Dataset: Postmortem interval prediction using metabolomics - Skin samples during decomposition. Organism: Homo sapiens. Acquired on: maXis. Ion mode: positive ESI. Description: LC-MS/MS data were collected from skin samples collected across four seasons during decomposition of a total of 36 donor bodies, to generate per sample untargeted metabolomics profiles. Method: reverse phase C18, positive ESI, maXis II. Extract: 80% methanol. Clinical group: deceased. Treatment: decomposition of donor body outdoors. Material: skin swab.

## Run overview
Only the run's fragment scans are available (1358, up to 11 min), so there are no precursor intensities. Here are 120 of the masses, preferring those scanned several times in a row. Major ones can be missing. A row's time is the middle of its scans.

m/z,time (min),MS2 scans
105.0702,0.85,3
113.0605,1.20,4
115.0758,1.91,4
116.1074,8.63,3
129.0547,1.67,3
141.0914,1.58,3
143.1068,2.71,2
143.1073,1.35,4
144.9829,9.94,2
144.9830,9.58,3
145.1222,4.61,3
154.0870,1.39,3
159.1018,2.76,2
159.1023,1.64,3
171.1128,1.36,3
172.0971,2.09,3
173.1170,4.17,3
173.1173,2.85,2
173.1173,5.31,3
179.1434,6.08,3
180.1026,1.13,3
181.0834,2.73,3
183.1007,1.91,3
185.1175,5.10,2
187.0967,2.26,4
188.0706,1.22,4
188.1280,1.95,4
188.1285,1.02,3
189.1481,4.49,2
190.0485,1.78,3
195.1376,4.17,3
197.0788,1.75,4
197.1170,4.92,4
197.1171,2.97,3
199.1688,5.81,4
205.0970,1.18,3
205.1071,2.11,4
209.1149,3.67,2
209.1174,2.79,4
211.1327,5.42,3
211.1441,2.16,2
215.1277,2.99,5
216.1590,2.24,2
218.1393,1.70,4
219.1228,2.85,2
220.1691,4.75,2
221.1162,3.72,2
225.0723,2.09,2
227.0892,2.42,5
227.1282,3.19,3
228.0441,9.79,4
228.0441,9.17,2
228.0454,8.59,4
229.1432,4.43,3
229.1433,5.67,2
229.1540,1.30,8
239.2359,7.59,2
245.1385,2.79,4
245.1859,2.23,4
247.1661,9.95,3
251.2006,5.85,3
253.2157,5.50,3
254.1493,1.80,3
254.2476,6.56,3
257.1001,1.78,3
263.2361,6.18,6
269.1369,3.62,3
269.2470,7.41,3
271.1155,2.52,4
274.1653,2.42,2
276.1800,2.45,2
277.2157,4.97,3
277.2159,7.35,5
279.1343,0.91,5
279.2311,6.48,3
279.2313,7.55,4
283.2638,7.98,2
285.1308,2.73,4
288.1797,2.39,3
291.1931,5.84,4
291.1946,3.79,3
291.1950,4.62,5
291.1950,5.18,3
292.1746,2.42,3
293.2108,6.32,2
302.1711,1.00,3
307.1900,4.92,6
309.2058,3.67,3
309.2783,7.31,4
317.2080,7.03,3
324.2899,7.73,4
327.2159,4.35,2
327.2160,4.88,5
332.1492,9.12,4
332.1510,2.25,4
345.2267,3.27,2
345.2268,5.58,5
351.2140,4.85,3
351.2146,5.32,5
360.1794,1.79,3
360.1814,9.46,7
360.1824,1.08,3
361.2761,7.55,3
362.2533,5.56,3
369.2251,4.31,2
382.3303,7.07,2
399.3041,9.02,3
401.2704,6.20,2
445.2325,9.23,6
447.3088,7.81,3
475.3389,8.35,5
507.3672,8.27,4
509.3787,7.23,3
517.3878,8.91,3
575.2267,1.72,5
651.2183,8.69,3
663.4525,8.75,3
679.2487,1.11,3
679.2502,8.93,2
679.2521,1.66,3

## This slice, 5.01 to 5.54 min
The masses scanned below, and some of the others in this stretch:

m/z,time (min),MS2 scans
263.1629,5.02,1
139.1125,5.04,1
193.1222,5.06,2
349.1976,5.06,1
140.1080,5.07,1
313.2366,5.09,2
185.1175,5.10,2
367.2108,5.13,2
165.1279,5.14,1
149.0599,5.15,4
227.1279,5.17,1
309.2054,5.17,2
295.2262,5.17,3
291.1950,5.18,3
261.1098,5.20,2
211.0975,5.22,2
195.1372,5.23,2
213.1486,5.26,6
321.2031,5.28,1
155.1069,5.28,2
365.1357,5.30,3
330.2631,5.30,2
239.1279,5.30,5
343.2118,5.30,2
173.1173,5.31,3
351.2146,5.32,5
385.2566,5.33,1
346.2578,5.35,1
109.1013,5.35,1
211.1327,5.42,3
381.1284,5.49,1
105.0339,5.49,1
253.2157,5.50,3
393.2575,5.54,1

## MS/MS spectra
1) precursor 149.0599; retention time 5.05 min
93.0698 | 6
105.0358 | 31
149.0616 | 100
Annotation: Composition C9H9O2+; not identified further. This scan alone may not settle the call.

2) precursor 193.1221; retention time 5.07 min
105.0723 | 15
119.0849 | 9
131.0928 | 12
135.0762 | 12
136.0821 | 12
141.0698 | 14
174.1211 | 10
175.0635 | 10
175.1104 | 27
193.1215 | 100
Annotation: Composition C12H17O2+; not identified further.

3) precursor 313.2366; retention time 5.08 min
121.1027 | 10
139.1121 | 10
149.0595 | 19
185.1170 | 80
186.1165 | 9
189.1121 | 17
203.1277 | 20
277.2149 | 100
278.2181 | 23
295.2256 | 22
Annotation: Composition C18H33O4+; not identified further.
Annotated peaks: 295.2256 C18H31O3+ loss of H2O; 277.2149 C18H29O2+ loss of 2 H2O; 203.1277 C10H19O4+; 189.1121 C9H17O4+; 185.1170 C10H17O3+; 149.0595 C9H9O2+; 139.1121 C9H15O+; 121.1027 C9H13+

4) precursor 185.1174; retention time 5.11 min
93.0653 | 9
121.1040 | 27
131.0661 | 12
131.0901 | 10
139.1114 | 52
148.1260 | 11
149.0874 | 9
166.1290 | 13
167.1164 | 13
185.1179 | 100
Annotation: Likely formula C10H16O3 ([M+H]+, ion C10H17O3+).

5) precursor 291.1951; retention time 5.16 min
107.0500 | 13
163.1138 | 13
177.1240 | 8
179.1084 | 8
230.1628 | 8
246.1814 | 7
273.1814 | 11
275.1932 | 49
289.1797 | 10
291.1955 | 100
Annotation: Tentative composition C18H27O3+. This scan alone may not settle the call.

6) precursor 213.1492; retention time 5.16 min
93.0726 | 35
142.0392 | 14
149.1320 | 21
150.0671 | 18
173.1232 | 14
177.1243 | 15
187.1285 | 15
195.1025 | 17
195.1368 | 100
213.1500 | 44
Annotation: Tentative composition C12H21O3+.

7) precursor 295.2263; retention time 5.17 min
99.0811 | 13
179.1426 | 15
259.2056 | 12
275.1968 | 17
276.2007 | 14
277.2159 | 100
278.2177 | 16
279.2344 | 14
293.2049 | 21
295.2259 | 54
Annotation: Composition C18H31O3+; not identified further. Likely class: Fatty Acyls.
Annotated peaks: 295.2259 precursor; 277.2159 C18H29O2+ loss of H2O; 259.2056 C18H27O+ loss of 2 H2O; 179.1426 C12H19O+; 99.0811 C6H11O+

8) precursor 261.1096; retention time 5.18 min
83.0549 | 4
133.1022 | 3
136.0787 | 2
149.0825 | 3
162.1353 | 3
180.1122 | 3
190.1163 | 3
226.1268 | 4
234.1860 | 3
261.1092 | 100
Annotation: Tentative composition C13H18NaO4+. Another ion of the same compound would help confirm this.

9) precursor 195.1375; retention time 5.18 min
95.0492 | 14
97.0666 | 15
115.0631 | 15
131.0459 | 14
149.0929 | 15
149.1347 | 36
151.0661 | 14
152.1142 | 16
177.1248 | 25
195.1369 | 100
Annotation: Composition C12H19O2+; not identified further.

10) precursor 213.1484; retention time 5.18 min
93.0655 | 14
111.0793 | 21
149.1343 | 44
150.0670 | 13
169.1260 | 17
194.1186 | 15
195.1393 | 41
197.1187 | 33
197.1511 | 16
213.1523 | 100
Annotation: Losses from the precursor: H2O to 195.1393, CH2O2 + H2O to 149.1343. Formula candidates: C12H21O3+ 0.90. Assuming C12H21O3+: assigned product ions: 197.1187 C11H17O3+, 195.1393 C12H19O2+, 149.1343 C11H17+, 111.0793 C7H11O+. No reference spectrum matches.

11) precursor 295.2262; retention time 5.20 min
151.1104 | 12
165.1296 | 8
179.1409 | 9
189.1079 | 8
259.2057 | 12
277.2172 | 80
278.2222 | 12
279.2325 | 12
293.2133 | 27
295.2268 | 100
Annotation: Composition C18H31O3+; not identified further. Likely class: Fatty Acyls.
Annotated peaks: 295.2268 precursor; 277.2172 C18H29O2+ loss of H2O; 259.2057 C18H27O+ loss of 2 H2O; 151.1104 C10H15O+

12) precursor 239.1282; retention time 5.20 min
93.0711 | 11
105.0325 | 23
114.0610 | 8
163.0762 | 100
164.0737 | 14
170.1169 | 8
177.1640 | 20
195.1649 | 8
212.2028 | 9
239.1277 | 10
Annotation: Likely formula C13H18O4 ([M+H]+, ion C13H19O4+). Likely class: Benzene and substituted derivatives. This scan alone may not settle the call.
Annotated peaks: 239.1277 precursor; 163.0762 C10H11O2+ loss of C3H8O2; 105.0325 C7H5O+; 93.0711 C7H9+

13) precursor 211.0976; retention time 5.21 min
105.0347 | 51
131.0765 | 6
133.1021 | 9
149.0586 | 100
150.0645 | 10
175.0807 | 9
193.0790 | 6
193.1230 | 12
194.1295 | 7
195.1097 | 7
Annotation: Likely 2-(2-Hydroxyethoxy)ethyl benzoate, O=C(OCCOCCO)c1ccccc1 (C11H14O4, [M+H]+). Likely class: Benzene and substituted derivatives. This scan alone may not settle the call.
Annotated peaks: 149.0586 C9H9O2+ (piece *CCOC(=O)c1ccccc1); 133.1021 C10H13+ loss of CH2O4; 105.0347 C7H5O+ benzoyl
Possible structures for C11H14O4 [M+H]+ (probability): 2-(2-Hydroxyethoxy)ethyl benzoate, O=C(OCCOCCO)c1ccccc1, p=0.75; something else, p=0.25

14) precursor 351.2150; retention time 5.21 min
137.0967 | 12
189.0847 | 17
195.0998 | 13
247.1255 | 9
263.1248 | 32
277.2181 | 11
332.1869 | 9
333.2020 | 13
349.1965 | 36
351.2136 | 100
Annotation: Tentative composition C20H31O5+. This scan alone may not settle the call.

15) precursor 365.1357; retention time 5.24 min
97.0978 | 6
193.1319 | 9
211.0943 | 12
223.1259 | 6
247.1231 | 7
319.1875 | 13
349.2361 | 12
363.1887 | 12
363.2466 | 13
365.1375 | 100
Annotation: Composition C20H22NaO5+; not identified further. Another ion of the same compound would help confirm this.

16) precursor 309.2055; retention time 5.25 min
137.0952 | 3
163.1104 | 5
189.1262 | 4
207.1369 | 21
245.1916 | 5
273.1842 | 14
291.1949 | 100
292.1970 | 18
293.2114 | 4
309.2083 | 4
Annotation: Likely formula C18H28O4 ([M+H]+, ion C18H29O4+).
Annotated peaks: 309.2083 precursor; 291.1949 C18H27O3+ loss of H2O; 273.1842 C18H25O2+ loss of 2 H2O; 245.1916 C17H25O+ loss of CH2O2 + H2O; 207.1369 C13H19O2+; 189.1262 C13H17O+; 163.1104 C11H15O+

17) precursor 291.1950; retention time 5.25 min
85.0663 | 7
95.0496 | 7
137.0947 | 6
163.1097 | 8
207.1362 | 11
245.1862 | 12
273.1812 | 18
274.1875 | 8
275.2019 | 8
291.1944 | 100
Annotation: Tentative composition C18H27O3+.

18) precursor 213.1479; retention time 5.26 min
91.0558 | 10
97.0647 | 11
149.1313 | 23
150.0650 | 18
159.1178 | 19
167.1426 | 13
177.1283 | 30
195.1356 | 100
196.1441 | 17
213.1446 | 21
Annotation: Likely formula C12H20O3 ([M+H]+, ion C12H21O3+).

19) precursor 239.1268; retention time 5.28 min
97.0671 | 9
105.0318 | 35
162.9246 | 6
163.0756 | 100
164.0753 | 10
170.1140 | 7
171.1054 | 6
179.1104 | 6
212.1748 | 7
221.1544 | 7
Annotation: Likely formula C13H18O4 ([M+H]+, ion C13H19O4+). Likely class: Benzene and substituted derivatives. This scan alone may not settle the call.
Annotated peaks: 163.0756 C10H11O2+ loss of C3H8O2; 105.0318 C7H5O+
Possible structures for C13H18O4 [M+H]+ (probability): 1-(2-hydroxypropoxy)propan-2-yl benzoate, CC(O)COCC(C)OC(=O)c1ccccc1, p=0.17; 1-(1-hydroxypropan-2-yloxy)propan-2-yl benzoate, CC(CO)OCC(C)OC(=O)c1ccccc1, p=0.08; 2-(2-hydroxypropoxy)propyl benzoate, CC(O)COC(C)COC(=O)c1ccccc1, p=0.08; 3-(3-hydroxypropoxy)propyl benzoate, O=C(OCCCOCCCO)c1ccccc1, p=0.05; 2-(1-hydroxypropan-2-yloxy)propyl benzoate, CC(CO)OC(C)COC(=O)c1ccccc1, p=0.04; something else, p=0.58

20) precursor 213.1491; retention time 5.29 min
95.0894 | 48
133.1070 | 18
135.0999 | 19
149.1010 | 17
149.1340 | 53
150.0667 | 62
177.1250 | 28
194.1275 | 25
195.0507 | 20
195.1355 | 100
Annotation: Losses from the precursor: CH2O2 + H2O to 149.1340. Low-mass fragments fit 149.1340 C11H17+, 135.0999 C6H15O3+. No confident formula. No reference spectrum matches.

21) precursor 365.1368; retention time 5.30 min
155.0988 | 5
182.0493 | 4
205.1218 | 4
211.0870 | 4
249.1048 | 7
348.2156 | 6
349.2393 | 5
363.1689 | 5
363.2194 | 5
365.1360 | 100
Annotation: Tentative composition C20H22NaO5+. Another ion of the same compound would help confirm this.

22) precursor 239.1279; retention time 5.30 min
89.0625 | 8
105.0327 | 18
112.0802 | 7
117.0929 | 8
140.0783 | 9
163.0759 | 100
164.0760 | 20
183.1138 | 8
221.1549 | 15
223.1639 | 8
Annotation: Tentative composition C13H19O4+.
Annotated peaks: 163.0759 C10H11O2+ loss of C3H8O2; 105.0327 C7H5O+
Possible structures for C13H18O4 [M+H]+ (probability): 1-(2-hydroxypropoxy)propan-2-yl benzoate, CC(O)COCC(C)OC(=O)c1ccccc1, p=0.11; 1-(1-hydroxypropan-2-yloxy)propan-2-yl benzoate, CC(CO)OCC(C)OC(=O)c1ccccc1, p=0.06; something else, p=0.83

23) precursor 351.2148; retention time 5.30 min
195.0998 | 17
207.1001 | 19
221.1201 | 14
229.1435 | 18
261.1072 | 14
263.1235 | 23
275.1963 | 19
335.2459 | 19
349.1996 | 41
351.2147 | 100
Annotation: Tentative composition C20H31O5+. This scan alone may not settle the call.

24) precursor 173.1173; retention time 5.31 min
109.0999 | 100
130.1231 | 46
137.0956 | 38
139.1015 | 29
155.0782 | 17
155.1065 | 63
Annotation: Losses from the precursor: H2O to 155.1065, 2 H2O to 137.0956. No confident formula. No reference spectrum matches.

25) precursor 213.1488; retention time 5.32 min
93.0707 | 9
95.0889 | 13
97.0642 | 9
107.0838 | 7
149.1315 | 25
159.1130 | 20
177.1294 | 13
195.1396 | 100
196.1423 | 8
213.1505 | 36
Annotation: Composition C12H21O3+; not identified further. This scan alone may not settle the call.
Annotated peaks: 213.1505 precursor; 195.1396 C12H19O2+ loss of H2O; 177.1294 C12H17O+ loss of 2 H2O; 149.1315 C11H17+ loss of CH2O2 + H2O; 97.0642 C6H9O+; 93.0707 C7H9+

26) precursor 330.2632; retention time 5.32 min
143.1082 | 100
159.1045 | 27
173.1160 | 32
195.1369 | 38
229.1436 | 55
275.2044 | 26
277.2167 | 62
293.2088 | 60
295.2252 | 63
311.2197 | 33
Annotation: Tentative composition C18H36NO4+.
Annotated peaks: 295.2252 C18H31O3+ loss of H2O + NH3; 277.2167 C18H29O2+ loss of 2 H2O + NH3; 229.1436 C12H21O4+; 173.1160 C9H17O3+; 143.1082 C8H15O2+

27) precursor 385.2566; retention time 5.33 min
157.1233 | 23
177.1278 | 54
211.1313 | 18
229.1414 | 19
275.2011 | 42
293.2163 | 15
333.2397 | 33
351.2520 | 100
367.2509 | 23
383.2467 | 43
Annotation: Tentative composition C21H37O6+.

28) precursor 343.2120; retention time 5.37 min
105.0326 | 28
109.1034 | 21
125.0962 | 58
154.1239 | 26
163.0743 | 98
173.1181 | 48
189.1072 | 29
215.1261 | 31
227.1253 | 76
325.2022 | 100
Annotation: Losses from the precursor: H2O to 325.2022. No confident formula. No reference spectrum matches.

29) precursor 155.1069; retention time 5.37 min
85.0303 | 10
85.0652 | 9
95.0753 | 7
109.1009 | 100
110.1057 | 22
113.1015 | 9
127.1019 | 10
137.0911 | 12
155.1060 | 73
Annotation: Composition C9H15O2+; not identified further. This scan alone may not settle the call.
Annotated peaks: 155.1060 precursor; 109.1009 C8H13+ loss of CH2O2; 85.0652 C5H9O+ loss of C4H6O

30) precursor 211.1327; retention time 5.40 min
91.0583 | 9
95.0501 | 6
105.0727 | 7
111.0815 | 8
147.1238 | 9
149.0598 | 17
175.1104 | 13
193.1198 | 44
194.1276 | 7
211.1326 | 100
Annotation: Tentative composition C12H19O3+.

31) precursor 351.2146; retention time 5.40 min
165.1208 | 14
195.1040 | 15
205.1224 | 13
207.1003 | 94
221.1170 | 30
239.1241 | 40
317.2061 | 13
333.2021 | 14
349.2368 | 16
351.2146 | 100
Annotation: Tentative composition C20H31O5+.

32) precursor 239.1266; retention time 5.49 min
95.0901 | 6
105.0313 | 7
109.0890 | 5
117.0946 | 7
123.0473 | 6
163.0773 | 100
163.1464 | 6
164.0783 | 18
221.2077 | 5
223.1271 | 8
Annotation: Composition C13H19O4+; not identified further. This scan alone may not settle the call. Much of the strong signal is not assigned to this ion.

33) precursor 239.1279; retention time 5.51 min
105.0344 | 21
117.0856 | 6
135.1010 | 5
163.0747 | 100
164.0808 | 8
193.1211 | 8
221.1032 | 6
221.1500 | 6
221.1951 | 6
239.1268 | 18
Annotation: Likely formula C13H18O4 ([M+H]+, ion C13H19O4+). Likely class: Benzene and substituted derivatives. This scan alone may not settle the call.
Annotated peaks: 239.1268 precursor; 193.1211 C12H17O2+ loss of CH2O2; 163.0747 C10H11O2+ loss of C3H8O2; 135.1010 C6H15O3+; 105.0344 C7H5O+
Possible structures for C13H18O4 [M+H]+ (probability): 1-(2-hydroxypropoxy)propan-2-yl benzoate, CC(O)COCC(C)OC(=O)c1ccccc1, p=0.17; 1-(1-hydroxypropan-2-yloxy)propan-2-yl benzoate, CC(CO)OCC(C)OC(=O)c1ccccc1, p=0.08; 2-(2-hydroxypropoxy)propyl benzoate, CC(O)COC(C)COC(=O)c1ccccc1, p=0.08; 3-(3-hydroxypropoxy)propyl benzoate, O=C(OCCCOCCCO)c1ccccc1, p=0.05; 2-(1-hydroxypropan-2-yloxy)propyl benzoate, CC(CO)OC(C)COC(=O)c1ccccc1, p=0.04; something else, p=0.58

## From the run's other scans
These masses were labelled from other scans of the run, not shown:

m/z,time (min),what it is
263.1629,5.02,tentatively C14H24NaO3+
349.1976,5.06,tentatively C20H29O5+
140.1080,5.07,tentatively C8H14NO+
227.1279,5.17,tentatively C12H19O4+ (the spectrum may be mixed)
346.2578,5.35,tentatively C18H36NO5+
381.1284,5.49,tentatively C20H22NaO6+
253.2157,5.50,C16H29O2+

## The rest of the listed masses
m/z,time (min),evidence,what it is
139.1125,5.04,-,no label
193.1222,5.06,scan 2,probably C12H17O2+
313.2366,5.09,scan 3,C18H33O4+
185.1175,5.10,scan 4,probably C10H16O3 [M+H]+
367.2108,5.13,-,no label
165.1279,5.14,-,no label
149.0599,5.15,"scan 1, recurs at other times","probably C9H9O2+ (perhaps background, or a peak's tail)"
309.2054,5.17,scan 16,probably C18H28O4 [M+H]+
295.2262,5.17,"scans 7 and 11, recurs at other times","C18H31O3+ (perhaps background, or a peak's tail)"
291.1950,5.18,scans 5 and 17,tentatively C18H27O3+
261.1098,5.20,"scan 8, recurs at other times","tentatively C13H18NaO4+ (perhaps background, or a peak's tail)"
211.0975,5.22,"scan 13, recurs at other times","likely 2-(2-Hydroxyethoxy)ethyl benzoate, C11H14O4 [M+H]+, usually a lab contaminant (perhaps background, or a peak's tail)"
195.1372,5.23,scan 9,probably C12H19O2+
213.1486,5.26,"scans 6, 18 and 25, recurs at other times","probably C12H20O3 [M+H]+ (perhaps background, or a peak's tail)"
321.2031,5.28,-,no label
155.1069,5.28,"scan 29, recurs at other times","probably C9H15O2+ (perhaps background, or a peak's tail)"
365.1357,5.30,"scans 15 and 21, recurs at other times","probably C20H22NaO5+ (perhaps background, or a peak's tail)"
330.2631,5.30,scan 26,tentatively C18H36NO4+
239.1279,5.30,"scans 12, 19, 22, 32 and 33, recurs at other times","probably C13H18O4 [M+H]+ (perhaps background, or a peak's tail)"
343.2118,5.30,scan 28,no label
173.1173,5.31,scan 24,no label
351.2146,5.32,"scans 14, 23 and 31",tentatively C20H31O5+
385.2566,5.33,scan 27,tentatively C21H37O6+
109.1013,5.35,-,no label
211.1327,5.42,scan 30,tentatively C12H19O3+
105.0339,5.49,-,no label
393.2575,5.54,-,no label